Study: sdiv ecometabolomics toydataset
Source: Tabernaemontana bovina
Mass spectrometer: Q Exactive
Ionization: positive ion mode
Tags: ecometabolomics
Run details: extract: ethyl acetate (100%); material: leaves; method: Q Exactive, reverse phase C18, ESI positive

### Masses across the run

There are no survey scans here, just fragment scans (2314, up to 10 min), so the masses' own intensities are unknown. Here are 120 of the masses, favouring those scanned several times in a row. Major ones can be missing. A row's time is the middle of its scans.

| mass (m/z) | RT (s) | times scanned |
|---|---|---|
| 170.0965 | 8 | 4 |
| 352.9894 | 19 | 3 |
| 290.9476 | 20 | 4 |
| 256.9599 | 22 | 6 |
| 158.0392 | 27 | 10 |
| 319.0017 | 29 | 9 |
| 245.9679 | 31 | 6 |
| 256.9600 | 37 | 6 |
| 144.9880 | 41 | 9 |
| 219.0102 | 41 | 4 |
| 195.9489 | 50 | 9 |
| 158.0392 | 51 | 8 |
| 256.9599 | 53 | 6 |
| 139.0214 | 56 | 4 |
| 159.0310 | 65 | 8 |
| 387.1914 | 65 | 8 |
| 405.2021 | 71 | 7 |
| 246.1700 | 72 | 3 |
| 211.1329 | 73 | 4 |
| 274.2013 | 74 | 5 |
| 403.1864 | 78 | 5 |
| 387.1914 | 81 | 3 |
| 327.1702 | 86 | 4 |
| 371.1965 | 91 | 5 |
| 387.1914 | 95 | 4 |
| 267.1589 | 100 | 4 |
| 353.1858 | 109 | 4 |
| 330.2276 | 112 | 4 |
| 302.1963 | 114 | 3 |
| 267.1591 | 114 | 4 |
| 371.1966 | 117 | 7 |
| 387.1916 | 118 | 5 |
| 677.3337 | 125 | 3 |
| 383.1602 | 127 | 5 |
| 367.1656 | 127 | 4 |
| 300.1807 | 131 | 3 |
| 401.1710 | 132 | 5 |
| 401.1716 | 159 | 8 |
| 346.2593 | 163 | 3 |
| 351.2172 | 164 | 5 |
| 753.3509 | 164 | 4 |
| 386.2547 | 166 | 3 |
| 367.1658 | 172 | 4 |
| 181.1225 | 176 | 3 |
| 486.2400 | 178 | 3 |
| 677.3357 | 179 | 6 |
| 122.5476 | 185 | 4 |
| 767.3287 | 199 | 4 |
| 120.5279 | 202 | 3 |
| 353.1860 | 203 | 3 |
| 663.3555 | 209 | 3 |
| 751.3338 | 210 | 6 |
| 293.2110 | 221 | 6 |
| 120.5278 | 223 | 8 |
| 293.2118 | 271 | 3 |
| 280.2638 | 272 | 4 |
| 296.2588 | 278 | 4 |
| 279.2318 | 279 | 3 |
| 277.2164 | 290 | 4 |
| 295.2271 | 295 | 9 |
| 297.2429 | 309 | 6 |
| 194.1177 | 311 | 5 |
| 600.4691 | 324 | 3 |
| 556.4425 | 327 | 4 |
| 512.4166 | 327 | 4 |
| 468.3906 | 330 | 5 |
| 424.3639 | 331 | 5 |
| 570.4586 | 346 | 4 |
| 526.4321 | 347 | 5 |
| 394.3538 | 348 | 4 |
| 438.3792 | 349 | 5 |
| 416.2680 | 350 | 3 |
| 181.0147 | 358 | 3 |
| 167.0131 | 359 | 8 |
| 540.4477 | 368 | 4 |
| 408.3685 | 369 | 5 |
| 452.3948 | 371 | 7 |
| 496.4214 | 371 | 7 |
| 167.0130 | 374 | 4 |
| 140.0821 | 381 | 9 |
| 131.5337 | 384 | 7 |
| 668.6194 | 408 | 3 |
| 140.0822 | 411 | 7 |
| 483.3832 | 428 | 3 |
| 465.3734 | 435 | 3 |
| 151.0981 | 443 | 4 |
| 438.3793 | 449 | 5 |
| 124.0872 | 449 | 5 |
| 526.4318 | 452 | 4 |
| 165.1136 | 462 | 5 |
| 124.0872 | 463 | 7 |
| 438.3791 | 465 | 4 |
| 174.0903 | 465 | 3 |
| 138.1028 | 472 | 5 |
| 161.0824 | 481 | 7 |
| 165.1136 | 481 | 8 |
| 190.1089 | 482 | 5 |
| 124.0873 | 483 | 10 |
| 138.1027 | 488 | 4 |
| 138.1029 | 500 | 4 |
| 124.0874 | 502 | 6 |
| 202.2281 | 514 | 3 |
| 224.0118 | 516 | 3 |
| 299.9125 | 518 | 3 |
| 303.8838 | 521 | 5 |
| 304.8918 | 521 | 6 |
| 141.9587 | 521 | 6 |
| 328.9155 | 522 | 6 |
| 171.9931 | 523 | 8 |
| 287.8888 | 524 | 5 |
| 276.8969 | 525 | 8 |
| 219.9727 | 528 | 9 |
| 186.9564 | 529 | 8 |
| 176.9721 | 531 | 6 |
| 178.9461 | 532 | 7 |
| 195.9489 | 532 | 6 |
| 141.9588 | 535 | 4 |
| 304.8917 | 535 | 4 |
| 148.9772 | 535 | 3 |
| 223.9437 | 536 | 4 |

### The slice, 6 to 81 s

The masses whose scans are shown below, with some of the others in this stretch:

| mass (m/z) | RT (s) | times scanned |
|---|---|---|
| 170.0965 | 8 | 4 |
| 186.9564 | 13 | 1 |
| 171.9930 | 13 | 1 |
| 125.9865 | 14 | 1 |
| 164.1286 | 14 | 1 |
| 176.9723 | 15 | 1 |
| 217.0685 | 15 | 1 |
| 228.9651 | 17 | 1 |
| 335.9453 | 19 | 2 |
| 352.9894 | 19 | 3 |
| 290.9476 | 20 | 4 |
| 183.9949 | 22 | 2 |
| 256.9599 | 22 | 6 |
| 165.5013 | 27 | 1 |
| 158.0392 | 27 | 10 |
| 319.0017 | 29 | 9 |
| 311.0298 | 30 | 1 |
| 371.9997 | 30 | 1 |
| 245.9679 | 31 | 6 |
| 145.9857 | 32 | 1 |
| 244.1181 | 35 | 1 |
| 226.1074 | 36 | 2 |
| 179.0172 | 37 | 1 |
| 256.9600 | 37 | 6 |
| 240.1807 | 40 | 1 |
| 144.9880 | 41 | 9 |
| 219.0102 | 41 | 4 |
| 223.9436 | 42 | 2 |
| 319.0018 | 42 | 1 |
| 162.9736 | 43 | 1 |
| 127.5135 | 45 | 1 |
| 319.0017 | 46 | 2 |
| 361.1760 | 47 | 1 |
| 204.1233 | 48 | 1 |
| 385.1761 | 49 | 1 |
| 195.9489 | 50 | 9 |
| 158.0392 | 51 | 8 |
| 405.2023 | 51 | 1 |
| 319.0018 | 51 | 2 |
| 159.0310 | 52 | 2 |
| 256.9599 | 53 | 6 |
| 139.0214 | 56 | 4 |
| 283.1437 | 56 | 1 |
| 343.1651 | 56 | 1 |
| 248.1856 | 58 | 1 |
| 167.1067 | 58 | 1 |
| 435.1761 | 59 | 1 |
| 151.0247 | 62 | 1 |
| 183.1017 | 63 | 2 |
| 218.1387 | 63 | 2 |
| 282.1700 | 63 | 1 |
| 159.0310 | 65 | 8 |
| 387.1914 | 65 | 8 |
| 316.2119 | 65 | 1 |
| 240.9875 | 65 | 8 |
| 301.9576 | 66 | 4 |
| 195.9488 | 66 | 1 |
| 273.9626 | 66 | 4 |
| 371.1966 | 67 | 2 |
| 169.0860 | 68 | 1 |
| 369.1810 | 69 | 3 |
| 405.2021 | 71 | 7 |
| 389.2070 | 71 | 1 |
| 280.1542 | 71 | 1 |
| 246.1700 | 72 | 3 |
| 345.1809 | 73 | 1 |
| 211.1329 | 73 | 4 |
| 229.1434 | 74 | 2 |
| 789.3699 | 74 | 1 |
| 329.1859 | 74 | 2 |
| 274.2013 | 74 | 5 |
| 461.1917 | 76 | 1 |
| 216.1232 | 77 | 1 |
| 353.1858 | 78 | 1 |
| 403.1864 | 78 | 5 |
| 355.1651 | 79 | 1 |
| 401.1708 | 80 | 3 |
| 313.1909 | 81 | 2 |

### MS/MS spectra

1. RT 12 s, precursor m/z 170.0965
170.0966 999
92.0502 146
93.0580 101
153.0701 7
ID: The ion is C12H12N+.
Peak assignments:
  m/z 92.0502 C6H6N+ (C6H6 lost)
  m/z 93.0580 C6H7N+•
  m/z 153.0701 C12H9+ (NH3 lost)
  m/z 170.0966 C12H12N+ precursor

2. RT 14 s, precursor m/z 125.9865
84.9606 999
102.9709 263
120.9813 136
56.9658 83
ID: Probably not a sample metabolite as such: calcium adduct ion, CaC3H4NO2+.

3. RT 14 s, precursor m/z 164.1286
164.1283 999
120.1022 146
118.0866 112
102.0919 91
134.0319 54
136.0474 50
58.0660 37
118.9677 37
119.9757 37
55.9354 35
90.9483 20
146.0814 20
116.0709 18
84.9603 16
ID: Likely formula C7H17NO3 ([M+H]+, ion C7H18NO3+).
Peak assignments:
  m/z 58.0660 C3H8N+ (C4H10O3 lost)
  m/z 102.0919 C5H12NO+ (C2H6O2 lost)
  m/z 116.0709 C5H10NO2+
  m/z 118.0866 C5H12NO2+ (C2H6O lost)
  m/z 120.1022 C5H14NO2+ (C2H4O lost)
  m/z 164.1283 C7H18NO3+ precursor

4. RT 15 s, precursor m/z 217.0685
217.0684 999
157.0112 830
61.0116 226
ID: Formula only (level 4): ion C13H13OS+; adduct uncertain.
Peak assignments:
  m/z 61.0116 C2H5S+ (C11H8O lost)
  m/z 217.0684 C13H13OS+ precursor

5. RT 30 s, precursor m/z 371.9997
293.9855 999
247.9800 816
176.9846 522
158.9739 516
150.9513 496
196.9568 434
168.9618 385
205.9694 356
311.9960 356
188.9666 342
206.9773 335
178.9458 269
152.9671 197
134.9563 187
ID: Reads as inorganic or metal-containing ion.

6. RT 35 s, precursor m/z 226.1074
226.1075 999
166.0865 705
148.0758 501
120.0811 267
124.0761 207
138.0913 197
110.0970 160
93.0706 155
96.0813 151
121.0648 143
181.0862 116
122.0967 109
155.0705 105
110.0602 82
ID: The ion is C11H16NO4+.
Peak assignments:
  m/z 93.0706 C7H9+ (C4H7NO4 lost)
  m/z 96.0813 C6H10N+ (C5H6O4 lost)
  m/z 110.0602 C6H8NO+ (C5H8O3 lost)
  m/z 110.0970 C7H12N+ (C4H4O4 lost)
  m/z 120.0811 C8H10N+ (C3H6O4 lost)
  m/z 121.0648 C8H9O+ (C3H7NO3 lost)
  m/z 122.0967 C8H12N+ (C3H4O4 lost)
  m/z 124.0761 C7H10NO+ (C4H6O3 lost)
  m/z 138.0913 C8H12NO+ (C3H4O3 lost)
  m/z 148.0758 C9H10NO+ (C2H6O3 lost)
  m/z 155.0705 C8H11O3+ (C3H5NO lost)
  m/z 166.0865 C9H12NO2+ (C2H4O2 lost)
  m/z 181.0862 C10H13O3+ (CH3NO lost)
  m/z 226.1075 C11H16NO4+ precursor

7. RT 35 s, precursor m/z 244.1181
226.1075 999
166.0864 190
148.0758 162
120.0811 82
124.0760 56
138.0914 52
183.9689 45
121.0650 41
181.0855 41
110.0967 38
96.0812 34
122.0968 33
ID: Likely formula C11H17NO5 ([M+H]+, ion C11H18NO5+).
Peak assignments:
  m/z 120.0811 C8H10N+ (C3H8O5 lost)
  m/z 121.0650 C8H9O+ (C3H9NO4 lost)
  m/z 124.0760 C7H10NO+ (C4H8O4 lost)
  m/z 138.0914 C8H12NO+ (C3H6O4 lost)
  m/z 148.0758 C9H10NO+
  m/z 166.0864 C9H12NO2+ (C2H6O3 lost)
  m/z 181.0855 C10H13O3+ (CH5NO2 lost)
  m/z 226.1075 C11H16NO4+ (H2O lost)

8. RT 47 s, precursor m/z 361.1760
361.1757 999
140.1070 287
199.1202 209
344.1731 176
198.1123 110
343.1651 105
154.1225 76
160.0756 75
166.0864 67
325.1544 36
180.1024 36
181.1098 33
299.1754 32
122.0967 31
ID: Likely formula C19H24N2O5 ([M+H]+, ion C19H25N2O5+).
Structure candidates for C19H24N2O5 [M+H]+, most likely first:
  O=C(CNc1cccc2cc3c(nc12)CCCC3)C(O)C(O)C(O)CO (in silico), p=8%
  O=C(CNc1c2c(nc3ccccc13)CCCC2)C(O)C(O)C(O)CO (in silico), p=5%
  none of these, p=87%
Peak assignments:
  m/z 122.0967 C8H12N+
  m/z 140.1070 C8H14NO+
  m/z 154.1225 C9H16NO+
  m/z 160.0756 C10H10NO+
  m/z 166.0864 C9H12NO2+ (C10H13NO3 lost)
  m/z 180.1024 C10H14NO2+ (C9H11NO3 lost)
  m/z 181.1098 C10H15NO2+•
  m/z 198.1123 C10H16NO3+ (C9H9NO2 lost)
  m/z 299.1754 C18H23N2O2+ (CH2O3 lost)
  m/z 325.1544 C19H21N2O3+ (2 H2O lost)
  m/z 343.1651 C19H23N2O4+ (H2O lost)
  m/z 344.1731 C19H24N2O4+•
  m/z 361.1757 C19H25N2O5+ precursor

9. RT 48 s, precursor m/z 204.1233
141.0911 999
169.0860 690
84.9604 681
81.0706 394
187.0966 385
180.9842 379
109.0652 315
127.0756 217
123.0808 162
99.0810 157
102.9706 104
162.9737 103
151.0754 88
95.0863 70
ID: Likely formula C9H14O4 ([M+NH4]+, ion C9H18NO4+).
Peak assignments:
  m/z 81.0706 C6H9+ (C3H9NO4 lost)
  m/z 95.0863 C7H11+ (C2H7NO4 lost)
  m/z 99.0810 C6H11O+ (C3H7NO3 lost)
  m/z 109.0652 C7H9O+
  m/z 123.0808 C8H11O+
  m/z 127.0756 C7H11O2+ (C2H7NO2 lost)
  m/z 141.0911 C8H13O2+ (CH5NO2 lost)
  m/z 151.0754 C9H11O2+ (2 H2O + NH3 lost)
  m/z 169.0860 C9H13O3+ (H2O + NH3 lost)
  m/z 187.0966 C9H15O4+ (NH3 lost)

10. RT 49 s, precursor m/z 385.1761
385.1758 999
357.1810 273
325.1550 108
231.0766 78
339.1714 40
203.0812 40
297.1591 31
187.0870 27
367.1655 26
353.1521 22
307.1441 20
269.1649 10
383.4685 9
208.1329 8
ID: Likely formula C21H24N2O5 ([M+H]+, ion C21H25N2O5+).
Structure candidates for C21H24N2O5 [M+H]+, most likely first:
  CCC1CC2CN3C(O)C(=O)c4c([nH]c5ccc(O)cc45)C(C(=O)OC)(C2)C13 (in silico), p=6%
  COC(=O)C1C2CC(=O)C34CCN(CC2C(C)O)C13N(C=O)c1ccccc14, p=4%
  none of these, p=90%
Peak assignments:
  m/z 187.0870 C11H11N2O+ (C10H14O4 lost)
  m/z 203.0812 C11H11N2O2+ (C10H14O3 lost)
  m/z 231.0766 C12H11N2O3+ (C9H14O2 lost)
  m/z 297.1591 C18H21N2O2+ (C3H4O3 lost)
  m/z 307.1441 C19H19N2O2+ (C2H6O3 lost)
  m/z 325.1550 C19H21N2O3+ (C2H4O2 lost)
  m/z 339.1714 C20H23N2O3+ (CH2O2 lost)
  m/z 353.1521 C20H21N2O4+ (CH4O lost)
  m/z 357.1810 C20H25N2O4+ (CO lost)
  m/z 367.1655 C21H23N2O4+ (H2O lost)
  m/z 385.1758 C21H25N2O5+ precursor

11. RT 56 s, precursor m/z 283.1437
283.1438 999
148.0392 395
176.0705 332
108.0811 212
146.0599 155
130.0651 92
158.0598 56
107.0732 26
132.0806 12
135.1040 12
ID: Likely formula C17H18N2O2 ([M+H]+, ion C17H19N2O2+).
Peak assignments:
  m/z 108.0811 C7H10N+ (C10H9NO2 lost)
  m/z 130.0651 C9H8N+ (C8H11NO2 lost)
  m/z 146.0599 C9H8NO+ (C8H11NO lost)
  m/z 148.0392 C8H6NO2+ (C9H13N lost)
  m/z 158.0598 C10H8NO+ (C7H11NO lost)
  m/z 176.0705 C10H10NO2+ (C7H9N lost)
  m/z 283.1438 C17H19N2O2+ precursor

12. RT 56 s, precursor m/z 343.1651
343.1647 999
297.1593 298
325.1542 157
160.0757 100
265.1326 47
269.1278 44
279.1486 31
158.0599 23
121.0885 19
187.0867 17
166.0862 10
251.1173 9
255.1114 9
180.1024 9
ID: Likely formula C19H22N2O4 ([M+H]+, ion C19H23N2O4+).
Structure candidates for C19H22N2O4 [M+H]+, most likely first:
  CCC12CC(CC(=O)O1)C1C3(CC[N+]1([O-])C2)C(=O)Nc1ccccc13 (in silico), p=17%
  none of these, p=83%
Peak assignments:
  m/z 158.0599 C10H8NO+ (C9H15NO3 lost)
  m/z 160.0757 C10H10NO+ (C9H13NO3 lost)
  m/z 187.0867 C11H11N2O+ (C8H12O3 lost)
  m/z 265.1326 C14H19NO4+•
  m/z 279.1486 C18H19N2O+ (CH2O2 + H2O lost)
  m/z 297.1593 C18H21N2O2+ (CH2O2 lost)
  m/z 325.1542 C19H21N2O3+ (H2O lost)
  m/z 343.1647 C19H23N2O4+ precursor

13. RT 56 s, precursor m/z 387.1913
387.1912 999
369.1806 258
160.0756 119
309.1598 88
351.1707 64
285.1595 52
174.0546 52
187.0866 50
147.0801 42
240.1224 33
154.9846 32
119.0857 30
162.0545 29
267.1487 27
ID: Likely formula C21H26N2O5 ([M+H]+, ion C21H27N2O5+).
Peak assignments:
  m/z 119.0857 C9H11+
  m/z 147.0801 C10H11O+
  m/z 160.0756 C10H10NO+
  m/z 162.0545 C9H8NO2+
  m/z 174.0546 C10H8NO2+
  m/z 187.0866 C11H11N2O+
  m/z 240.1224 C12H18NO4+ (C9H9NO lost)
  m/z 267.1487 C17H19N2O+ (C4H8O4 lost)
  m/z 285.1595 C17H21N2O2+ (C4H6O3 lost)
  m/z 309.1598 C19H21N2O2+ (C2H6O3 lost)
  m/z 351.1707 C21H23N2O3+ (2 H2O lost)
  m/z 369.1806 C21H25N2O4+ (H2O lost)
  m/z 387.1912 C21H27N2O5+ precursor

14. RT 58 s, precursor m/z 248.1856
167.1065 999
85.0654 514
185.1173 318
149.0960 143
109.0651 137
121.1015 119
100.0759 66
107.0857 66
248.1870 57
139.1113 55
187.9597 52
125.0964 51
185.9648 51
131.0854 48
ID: The ion is C12H26NO4+.
Peak assignments:
  m/z 85.0654 C5H9O+ (C7H17NO3 lost)
  m/z 107.0857 C8H11+
  m/z 109.0651 C7H9O+
  m/z 121.1015 C9H13+
  m/z 125.0964 C8H13O+
  m/z 131.0854 C10H11+
  m/z 139.1113 C9H15O+
  m/z 149.0960 C10H13O+
  m/z 167.1065 C10H15O2+
  m/z 185.1173 C10H17O3+
  m/z 248.1870 C12H26NO4+ precursor

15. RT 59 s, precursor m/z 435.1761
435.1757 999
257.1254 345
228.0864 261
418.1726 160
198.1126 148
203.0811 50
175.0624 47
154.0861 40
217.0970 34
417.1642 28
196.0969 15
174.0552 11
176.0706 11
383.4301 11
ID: Tentative composition C21H27N2O8+. Another ion of the same compound would help confirm this.
Peak assignments:
  m/z 154.0861 C8H12NO2+
  m/z 175.0624 C10H9NO2+•
  m/z 196.0969 C10H14NO3+
  m/z 198.1126 C10H16NO3+
  m/z 203.0811 C11H11N2O2+
  m/z 217.0970 C12H13N2O2+
  m/z 228.0864 C10H14NO5+
  m/z 257.1254 C12H19NO5+•
  m/z 418.1726 C21H26N2O7+•
  m/z 435.1757 C21H27N2O8+ precursor

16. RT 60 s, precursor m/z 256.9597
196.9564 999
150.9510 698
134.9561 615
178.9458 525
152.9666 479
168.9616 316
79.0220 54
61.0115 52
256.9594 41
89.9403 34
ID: Reads as inorganic or metal-containing ion.

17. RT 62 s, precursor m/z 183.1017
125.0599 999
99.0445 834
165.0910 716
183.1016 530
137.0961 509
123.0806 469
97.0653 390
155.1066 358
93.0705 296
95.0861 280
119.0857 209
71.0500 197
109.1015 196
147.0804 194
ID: The ion is C10H15O3+. Possibly formed in the source.
Peak assignments:
  m/z 71.0500 C4H7O+ (C6H8O2 lost)
  m/z 93.0705 C7H9+ (C3H6O3 lost)
  m/z 95.0861 C7H11+ (C3H4O3 lost)
  m/z 97.0653 C6H9O+ (C4H6O2 lost)
  m/z 99.0445 C5H7O2+ (C5H8O lost)
  m/z 109.1015 C8H13+ (C2H2O3 lost)
  m/z 119.0857 C9H11+ (CH2O2 + H2O lost)
  m/z 123.0806 C8H11O+ (C2H4O2 lost)
  m/z 125.0599 C7H9O2+ (C3H6O lost)
  m/z 137.0961 C9H13O+ (CH2O2 lost)
  m/z 147.0804 C10H11O+ (2 H2O lost)
  m/z 155.1066 C9H15O2+ (CO lost)
  m/z 165.0910 C10H13O2+ (H2O lost)
  m/z 183.1016 C10H15O3+ precursor

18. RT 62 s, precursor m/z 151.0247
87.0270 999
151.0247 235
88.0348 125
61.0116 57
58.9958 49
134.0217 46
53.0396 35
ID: Tentative composition C5H11OS2+.
Peak assignments:
  m/z 58.9958 C2H3S+ (C3H8OS lost)
  m/z 61.0116 C2H5S+ (C3H6OS lost)
  m/z 87.0270 C4H7S+ (CH4OS lost)
  m/z 151.0247 C5H11OS2+ precursor

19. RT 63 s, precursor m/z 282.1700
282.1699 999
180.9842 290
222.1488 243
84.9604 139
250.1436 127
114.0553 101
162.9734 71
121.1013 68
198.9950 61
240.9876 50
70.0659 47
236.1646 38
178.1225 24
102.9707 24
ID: Tentative composition C15H24NO4+.
Peak assignments:
  m/z 70.0659 C4H8N+
  m/z 114.0553 C5H8NO2+ (C10H16O2 lost)
  m/z 121.1013 C9H13+ (C6H11NO4 lost)
  m/z 178.1225 C11H16NO+ (C4H8O3 lost)
  m/z 222.1488 C13H20NO2+ (C2H4O2 lost)
  m/z 236.1646 C14H22NO2+ (CH2O2 lost)
  m/z 250.1436 C14H20NO3+ (CH4O lost)
  m/z 282.1699 C15H24NO4+ precursor

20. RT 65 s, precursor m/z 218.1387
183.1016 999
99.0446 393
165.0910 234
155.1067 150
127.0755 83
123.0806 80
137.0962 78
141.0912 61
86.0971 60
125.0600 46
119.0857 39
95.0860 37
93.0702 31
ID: The ion is C10H20NO4+.
Peak assignments:
  m/z 99.0446 C5H7O2+ (C5H13NO2 lost)
  m/z 123.0806 C8H11O+
  m/z 125.0600 C7H9O2+
  m/z 127.0755 C7H11O2+ (C3H9NO2 lost)
  m/z 137.0962 C9H13O+
  m/z 141.0912 C8H13O2+ (C2H7NO2 lost)
  m/z 155.1067 C9H15O2+ (CH5NO2 lost)
  m/z 165.0910 C10H13O2+ (2 H2O + NH3 lost)
  m/z 183.1016 C10H15O3+ (H2O + NH3 lost)

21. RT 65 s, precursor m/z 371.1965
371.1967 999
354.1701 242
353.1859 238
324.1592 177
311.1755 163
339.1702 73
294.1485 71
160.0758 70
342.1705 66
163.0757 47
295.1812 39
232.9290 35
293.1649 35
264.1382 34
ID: Likely formula C21H26N2O4 ([M+H]+, ion C21H27N2O4+).
Peak assignments:
  m/z 160.0758 C10H10NO+
  m/z 163.0757 C10H11O2+
  m/z 264.1382 C18H18NO+ (C3H9NO3 lost)
  m/z 293.1649 C19H21N2O+ (C2H6O3 lost)
  m/z 294.1485 C19H20NO2+ (C2H7NO2 lost)
  m/z 295.1812 C19H23N2O+ (C2H4O3 lost)
  m/z 311.1755 C19H23N2O2+ (C2H4O2 lost)
  m/z 324.1592 C20H22NO3+ (CH5NO lost)
  m/z 339.1702 C20H23N2O3+ (CH4O lost)
  m/z 342.1705 C20H24NO4+ (CH3N lost)
  m/z 353.1859 C21H25N2O3+ (H2O lost)
  m/z 354.1701 C21H24NO4+ (NH3 lost)
  m/z 371.1967 C21H27N2O4+ precursor

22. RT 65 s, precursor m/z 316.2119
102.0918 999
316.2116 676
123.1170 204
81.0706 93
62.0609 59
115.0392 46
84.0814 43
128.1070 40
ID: Likely formula C16H29NO5 ([M+H]+, ion C16H30NO5+). Class: Fatty Acyls.
Structure candidates for C16H29NO5 [M+H]+, most likely first:
  COC(=O)CCC(=O)OCCN1C(C)(C)CC(O)CC1(C)C, p=11%
  CC1(C)CC(OC(=O)CCCC(=O)O)CC(C)(C)N1CCO (in silico), p=3%
  COC(=O)CCC(=O)OC1CC(C)(C)N(CCO)C(C)(C)C1 (in silico), p=3%
  none of these, p=83%
Peak assignments:
  m/z 62.0609 C2H8NO+
  m/z 81.0706 C6H9+
  m/z 84.0814 C5H10N+
  m/z 102.0918 C5H12NO+
  m/z 115.0392 C5H7O3+
  m/z 123.1170 C9H15+ (C7H15NO5 lost)
  m/z 128.1070 C7H14NO+ (C9H16O4 lost)
  m/z 316.2116 C16H30NO5+ precursor

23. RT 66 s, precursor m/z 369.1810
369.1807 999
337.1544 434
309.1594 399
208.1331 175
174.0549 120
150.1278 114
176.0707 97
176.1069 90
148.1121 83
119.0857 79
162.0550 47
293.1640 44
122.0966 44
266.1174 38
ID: Likely formula C21H24N2O4 ([M+H]+, ion C21H25N2O4+).
Peak assignments:
  m/z 119.0857 C9H11+
  m/z 122.0966 C8H12N+
  m/z 148.1121 C10H14N+
  m/z 150.1278 C10H16N+
  m/z 162.0550 C9H8NO2+
  m/z 174.0549 C10H8NO2+ (C11H17NO2 lost)
  m/z 176.0707 C10H10NO2+ (C11H15NO2 lost)
  m/z 176.1069 C11H14NO+ (C10H11NO3 lost)
  m/z 208.1331 C12H18NO2+ (C9H7NO2 lost)
  m/z 266.1174 C17H16NO2+ (C4H9NO2 lost)
  m/z 309.1594 C19H21N2O2+ (C2H4O2 lost)
  m/z 337.1544 C20H21N2O3+ (CH4O lost)
  m/z 369.1807 C21H25N2O4+ precursor

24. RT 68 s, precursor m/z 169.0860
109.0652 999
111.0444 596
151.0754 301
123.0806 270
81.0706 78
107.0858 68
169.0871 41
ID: The ion is C9H13O3+.
Structure candidates for C9H12O3 [M+H]+, most likely first:
  3-methyl-2-(3-oxobutyl)-2H-furan-5-one, CC(=O)CCC1OC(=O)C=C1C, p=18%
  Epoxyoxophorone, CC1(C)CC(=O)C2OC2(C)C1=O, p=4%
  2-(3-oxobutyl)cyclopentane-1,3-dione, CC(=O)CCC1C(=O)CCC1=O, p=3%
  CC(=O)CCC1=C(C)COC1=O (in silico), p=3%
  none of these, p=72%
Peak assignments:
  m/z 81.0706 C6H9+ (C3H4O3 lost)
  m/z 107.0858 C8H11+ (CH2O3 lost)
  m/z 109.0652 C7H9O+ (C2H4O2 lost)
  m/z 111.0444 C6H7O2+ (C3H6O lost)
  m/z 123.0806 C8H11O+ (CH2O2 lost)
  m/z 151.0754 C9H11O2+ (H2O lost)
  m/z 169.0871 C9H13O3+ precursor

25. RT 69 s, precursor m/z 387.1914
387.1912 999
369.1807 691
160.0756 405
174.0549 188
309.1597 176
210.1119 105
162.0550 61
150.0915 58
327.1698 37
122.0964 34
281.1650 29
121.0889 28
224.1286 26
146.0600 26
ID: The ion is C21H27N2O5+.
Peak assignments:
  m/z 122.0964 C8H12N+
  m/z 150.0915 C9H12NO+
  m/z 160.0756 C10H10NO+
  m/z 162.0550 C9H8NO2+
  m/z 174.0549 C10H8NO2+
  m/z 281.1650 C18H21N2O+ (C3H6O4 lost)
  m/z 309.1597 C19H21N2O2+ (C2H6O3 lost)
  m/z 327.1698 C19H23N2O3+ (C2H4O2 lost)
  m/z 369.1807 C21H25N2O4+ (H2O lost)
  m/z 387.1912 C21H27N2O5+ precursor

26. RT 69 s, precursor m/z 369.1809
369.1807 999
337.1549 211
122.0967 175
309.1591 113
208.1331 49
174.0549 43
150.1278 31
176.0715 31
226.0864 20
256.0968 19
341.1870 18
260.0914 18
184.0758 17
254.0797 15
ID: Likely formula C21H24N2O4 ([M+H]+, ion C21H25N2O4+).
Peak assignments:
  m/z 122.0967 C8H12N+
  m/z 150.1278 C10H16N+
  m/z 174.0549 C10H8NO2+ (C11H17NO2 lost)
  m/z 176.0715 C10H10NO2+ (C11H15NO2 lost)
  m/z 184.0758 C12H10NO+ (C9H15NO3 lost)
  m/z 208.1331 C12H18NO2+ (C9H7NO2 lost)
  m/z 226.0864 C14H12NO2+ (C7H13NO2 lost)
  m/z 256.0968 C15H14NO3+ (C6H11NO lost)
  m/z 260.0914 C14H14NO4+ (C7H11N lost)
  m/z 309.1591 C19H21N2O2+ (C2H4O2 lost)
  m/z 337.1549 C20H21N2O3+ (CH4O lost)
  m/z 341.1870 C20H25N2O3+ (CO lost)
  m/z 369.1807 C21H25N2O4+ precursor

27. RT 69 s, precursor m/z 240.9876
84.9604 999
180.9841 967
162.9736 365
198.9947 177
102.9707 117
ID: Reads as inorganic or metal-containing ion. This scan alone may not settle the call.

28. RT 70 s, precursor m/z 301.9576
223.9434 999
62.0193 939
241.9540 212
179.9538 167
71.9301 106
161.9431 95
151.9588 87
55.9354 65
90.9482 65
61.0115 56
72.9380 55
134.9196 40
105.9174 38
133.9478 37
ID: Reads as inorganic or metal-containing ion.

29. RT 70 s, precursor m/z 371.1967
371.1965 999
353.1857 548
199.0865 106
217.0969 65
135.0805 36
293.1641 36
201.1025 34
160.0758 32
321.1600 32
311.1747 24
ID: The ion is C21H27N2O4+.
Peak assignments:
  m/z 135.0805 C9H11O+
  m/z 160.0758 C10H10NO+
  m/z 199.0865 C12H11N2O+ (C9H16O3 lost)
  m/z 201.1025 C12H13N2O+ (C9H14O3 lost)
  m/z 217.0969 C12H13N2O2+ (C9H14O2 lost)
  m/z 311.1747 C19H23N2O2+ (C2H4O2 lost)
  m/z 321.1600 C20H21N2O2+
  m/z 353.1857 C21H25N2O3+ (H2O lost)
  m/z 371.1965 C21H27N2O4+ precursor

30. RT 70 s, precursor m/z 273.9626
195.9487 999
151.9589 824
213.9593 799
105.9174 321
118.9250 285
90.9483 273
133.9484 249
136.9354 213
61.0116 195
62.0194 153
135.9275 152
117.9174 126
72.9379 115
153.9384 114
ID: Reads as inorganic or metal-containing ion.

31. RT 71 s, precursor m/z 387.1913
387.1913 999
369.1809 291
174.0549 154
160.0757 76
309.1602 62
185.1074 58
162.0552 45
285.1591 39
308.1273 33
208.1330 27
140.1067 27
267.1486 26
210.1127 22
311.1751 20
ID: The ion is C21H27N2O5+.
Peak assignments:
  m/z 140.1067 C8H14NO+
  m/z 160.0757 C10H10NO+
  m/z 162.0552 C9H8NO2+
  m/z 174.0549 C10H8NO2+
  m/z 185.1074 C12H13N2+
  m/z 208.1330 C12H18NO2+ (C9H9NO3 lost)
  m/z 210.1127 C11H16NO3+ (C10H11NO2 lost)
  m/z 267.1486 C17H19N2O+ (C4H8O4 lost)
  m/z 285.1591 C17H21N2O2+ (C4H6O3 lost)
  m/z 308.1273 C19H18NO3+
  m/z 309.1602 C19H21N2O2+ (C2H6O3 lost)
  m/z 311.1751 C19H23N2O2+ (C2H4O3 lost)
  m/z 369.1809 C21H25N2O4+ (H2O lost)
  m/z 387.1913 C21H27N2O5+ precursor

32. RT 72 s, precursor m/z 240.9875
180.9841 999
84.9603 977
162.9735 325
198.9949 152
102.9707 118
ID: Reads as inorganic or metal-containing ion. This scan alone may not settle the call.

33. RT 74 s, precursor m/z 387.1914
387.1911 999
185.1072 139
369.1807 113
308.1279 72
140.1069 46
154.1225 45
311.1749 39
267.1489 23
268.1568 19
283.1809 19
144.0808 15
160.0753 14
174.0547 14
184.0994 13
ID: The ion is C21H27N2O5+.
Peak assignments:
  m/z 140.1069 C8H14NO+
  m/z 144.0808 C10H10N+
  m/z 154.1225 C9H16NO+
  m/z 160.0753 C10H10NO+
  m/z 174.0547 C10H8NO2+
  m/z 185.1072 C12H13N2+
  m/z 267.1489 C17H19N2O+ (C4H8O4 lost)
  m/z 268.1568 C17H20N2O+•
  m/z 283.1809 C18H23N2O+ (C3H4O4 lost)
  m/z 308.1279 C19H18NO3+
  m/z 311.1749 C19H23N2O2+ (C2H4O3 lost)
  m/z 369.1807 C21H25N2O4+ (H2O lost)
  m/z 387.1911 C21H27N2O5+ precursor

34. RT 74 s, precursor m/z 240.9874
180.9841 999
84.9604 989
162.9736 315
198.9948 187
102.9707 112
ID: Reads as inorganic or metal-containing ion.

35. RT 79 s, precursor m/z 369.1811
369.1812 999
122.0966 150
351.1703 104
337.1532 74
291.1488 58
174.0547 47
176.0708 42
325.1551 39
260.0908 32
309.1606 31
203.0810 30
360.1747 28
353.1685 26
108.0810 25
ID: Likely formula C21H24N2O4 ([M+H]+, ion C21H25N2O4+).
Peak assignments:
  m/z 108.0810 C7H10N+
  m/z 122.0966 C8H12N+
  m/z 174.0547 C10H8NO2+ (C11H17NO2 lost)
  m/z 176.0708 C10H10NO2+ (C11H15NO2 lost)
  m/z 291.1488 C19H19N2O+ (C2H6O3 lost)
  m/z 309.1606 C19H21N2O2+ (C2H4O2 lost)
  m/z 325.1551 C19H21N2O3+ (C2H4O lost)
  m/z 351.1703 C21H23N2O3+ (H2O lost)
  m/z 369.1812 C21H25N2O4+ precursor

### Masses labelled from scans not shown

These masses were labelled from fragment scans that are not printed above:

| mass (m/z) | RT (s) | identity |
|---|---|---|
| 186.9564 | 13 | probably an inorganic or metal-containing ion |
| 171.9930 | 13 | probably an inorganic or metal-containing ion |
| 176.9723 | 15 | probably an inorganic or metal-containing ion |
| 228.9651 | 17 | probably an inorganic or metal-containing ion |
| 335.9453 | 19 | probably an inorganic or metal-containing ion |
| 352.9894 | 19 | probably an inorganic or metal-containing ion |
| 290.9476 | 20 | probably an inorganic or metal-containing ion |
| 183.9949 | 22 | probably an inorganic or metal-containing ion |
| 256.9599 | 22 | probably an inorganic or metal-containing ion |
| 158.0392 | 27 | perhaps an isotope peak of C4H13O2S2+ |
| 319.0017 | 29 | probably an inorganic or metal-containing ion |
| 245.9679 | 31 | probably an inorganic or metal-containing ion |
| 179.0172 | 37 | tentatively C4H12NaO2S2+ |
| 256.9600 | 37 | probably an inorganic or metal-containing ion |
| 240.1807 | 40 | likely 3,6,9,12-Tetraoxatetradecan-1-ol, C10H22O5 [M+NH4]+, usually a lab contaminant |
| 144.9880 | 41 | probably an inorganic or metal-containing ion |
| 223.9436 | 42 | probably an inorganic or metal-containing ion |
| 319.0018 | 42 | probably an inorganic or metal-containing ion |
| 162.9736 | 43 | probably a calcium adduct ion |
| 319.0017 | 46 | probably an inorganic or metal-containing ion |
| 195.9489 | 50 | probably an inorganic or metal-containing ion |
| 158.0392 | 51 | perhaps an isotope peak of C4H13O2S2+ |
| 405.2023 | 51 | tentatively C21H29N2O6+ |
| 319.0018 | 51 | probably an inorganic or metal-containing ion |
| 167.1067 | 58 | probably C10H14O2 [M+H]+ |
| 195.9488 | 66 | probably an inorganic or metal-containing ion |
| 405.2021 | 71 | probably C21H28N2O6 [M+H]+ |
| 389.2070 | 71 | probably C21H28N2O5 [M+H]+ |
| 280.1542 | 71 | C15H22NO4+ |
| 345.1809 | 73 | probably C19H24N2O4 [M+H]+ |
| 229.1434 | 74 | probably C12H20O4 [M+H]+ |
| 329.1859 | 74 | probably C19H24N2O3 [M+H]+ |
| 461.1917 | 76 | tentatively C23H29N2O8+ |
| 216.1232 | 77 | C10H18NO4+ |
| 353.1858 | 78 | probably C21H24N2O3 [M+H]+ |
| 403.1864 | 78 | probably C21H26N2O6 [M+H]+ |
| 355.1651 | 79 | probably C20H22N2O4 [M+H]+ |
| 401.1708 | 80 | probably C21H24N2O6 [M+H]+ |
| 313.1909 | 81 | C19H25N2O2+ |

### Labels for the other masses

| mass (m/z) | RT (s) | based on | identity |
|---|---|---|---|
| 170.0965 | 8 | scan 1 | C12H12N+ |
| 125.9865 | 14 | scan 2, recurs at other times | probably a calcium adduct ion (perhaps background, or a peak's tail) |
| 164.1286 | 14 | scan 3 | probably C7H17NO3 [M+H]+ |
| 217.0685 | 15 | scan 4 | C13H13OS+ |
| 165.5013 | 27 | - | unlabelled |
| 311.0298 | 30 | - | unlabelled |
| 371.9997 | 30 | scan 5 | probably an inorganic or metal-containing ion |
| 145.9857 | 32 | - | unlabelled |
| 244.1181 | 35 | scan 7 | probably C11H17NO5 [M+H]+ |
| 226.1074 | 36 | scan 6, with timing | probably [M+H-H2O]+ of the molecule that gives 244.1181 (C11H17NO5) |
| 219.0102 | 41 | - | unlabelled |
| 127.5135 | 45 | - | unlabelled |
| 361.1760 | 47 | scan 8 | probably C19H24N2O5 [M+H]+ |
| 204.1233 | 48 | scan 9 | probably C9H14O4 [M+NH4]+ |
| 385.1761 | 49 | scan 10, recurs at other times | probably C21H24N2O5 [M+H]+ (perhaps background, or a peak's tail) |
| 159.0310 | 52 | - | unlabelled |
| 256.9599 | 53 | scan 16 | probably an inorganic or metal-containing ion |
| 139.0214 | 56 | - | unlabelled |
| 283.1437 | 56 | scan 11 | probably C17H18N2O2 [M+H]+ |
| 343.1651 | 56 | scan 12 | probably C19H22N2O4 [M+H]+ |
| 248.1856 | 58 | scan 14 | C12H26NO4+ |
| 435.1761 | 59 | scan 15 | tentatively C21H27N2O8+ |
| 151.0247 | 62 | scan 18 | tentatively C5H11OS2+ |
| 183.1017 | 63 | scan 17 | C10H15O3+ |
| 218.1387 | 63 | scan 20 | C10H20NO4+ |
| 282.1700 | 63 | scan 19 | tentatively C15H24NO4+ |
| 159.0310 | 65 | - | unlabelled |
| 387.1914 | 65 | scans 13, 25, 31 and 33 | probably C21H26N2O5 [M+H]+ |
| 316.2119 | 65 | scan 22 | probably C16H29NO5 [M+H]+ |
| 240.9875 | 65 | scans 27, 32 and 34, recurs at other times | probably an inorganic or metal-containing ion (perhaps background, or a peak's tail) |
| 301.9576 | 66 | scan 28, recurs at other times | probably an inorganic or metal-containing ion (perhaps background, or a peak's tail) |
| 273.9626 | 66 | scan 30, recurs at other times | probably an inorganic or metal-containing ion (perhaps background, or a peak's tail) |
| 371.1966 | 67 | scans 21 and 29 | probably C21H26N2O4 [M+H]+ |
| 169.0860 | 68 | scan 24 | C9H13O3+ |
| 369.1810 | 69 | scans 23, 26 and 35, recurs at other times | probably C21H24N2O4 [M+H]+ (perhaps background, or a peak's tail) |
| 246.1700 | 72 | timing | probably [M+NH4]+ of the molecule that gives 229.1434 (C12H20O4) |
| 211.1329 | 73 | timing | probably [M+H-H2O]+ of the molecule that gives 229.1434 (C12H20O4) |
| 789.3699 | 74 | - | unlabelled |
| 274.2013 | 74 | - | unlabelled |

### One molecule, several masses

- At 35 s, 2 masses probably come from one molecule, C11H17NO5: 244.1181 [M+H]+ and 226.1074 [M+H-H2O]+.
- At 74 s, 3 masses probably come from one molecule, C12H20O4: 229.1434 [M+H]+, 246.1700 [M+NH4]+ and 211.1329 [M+H-H2O]+.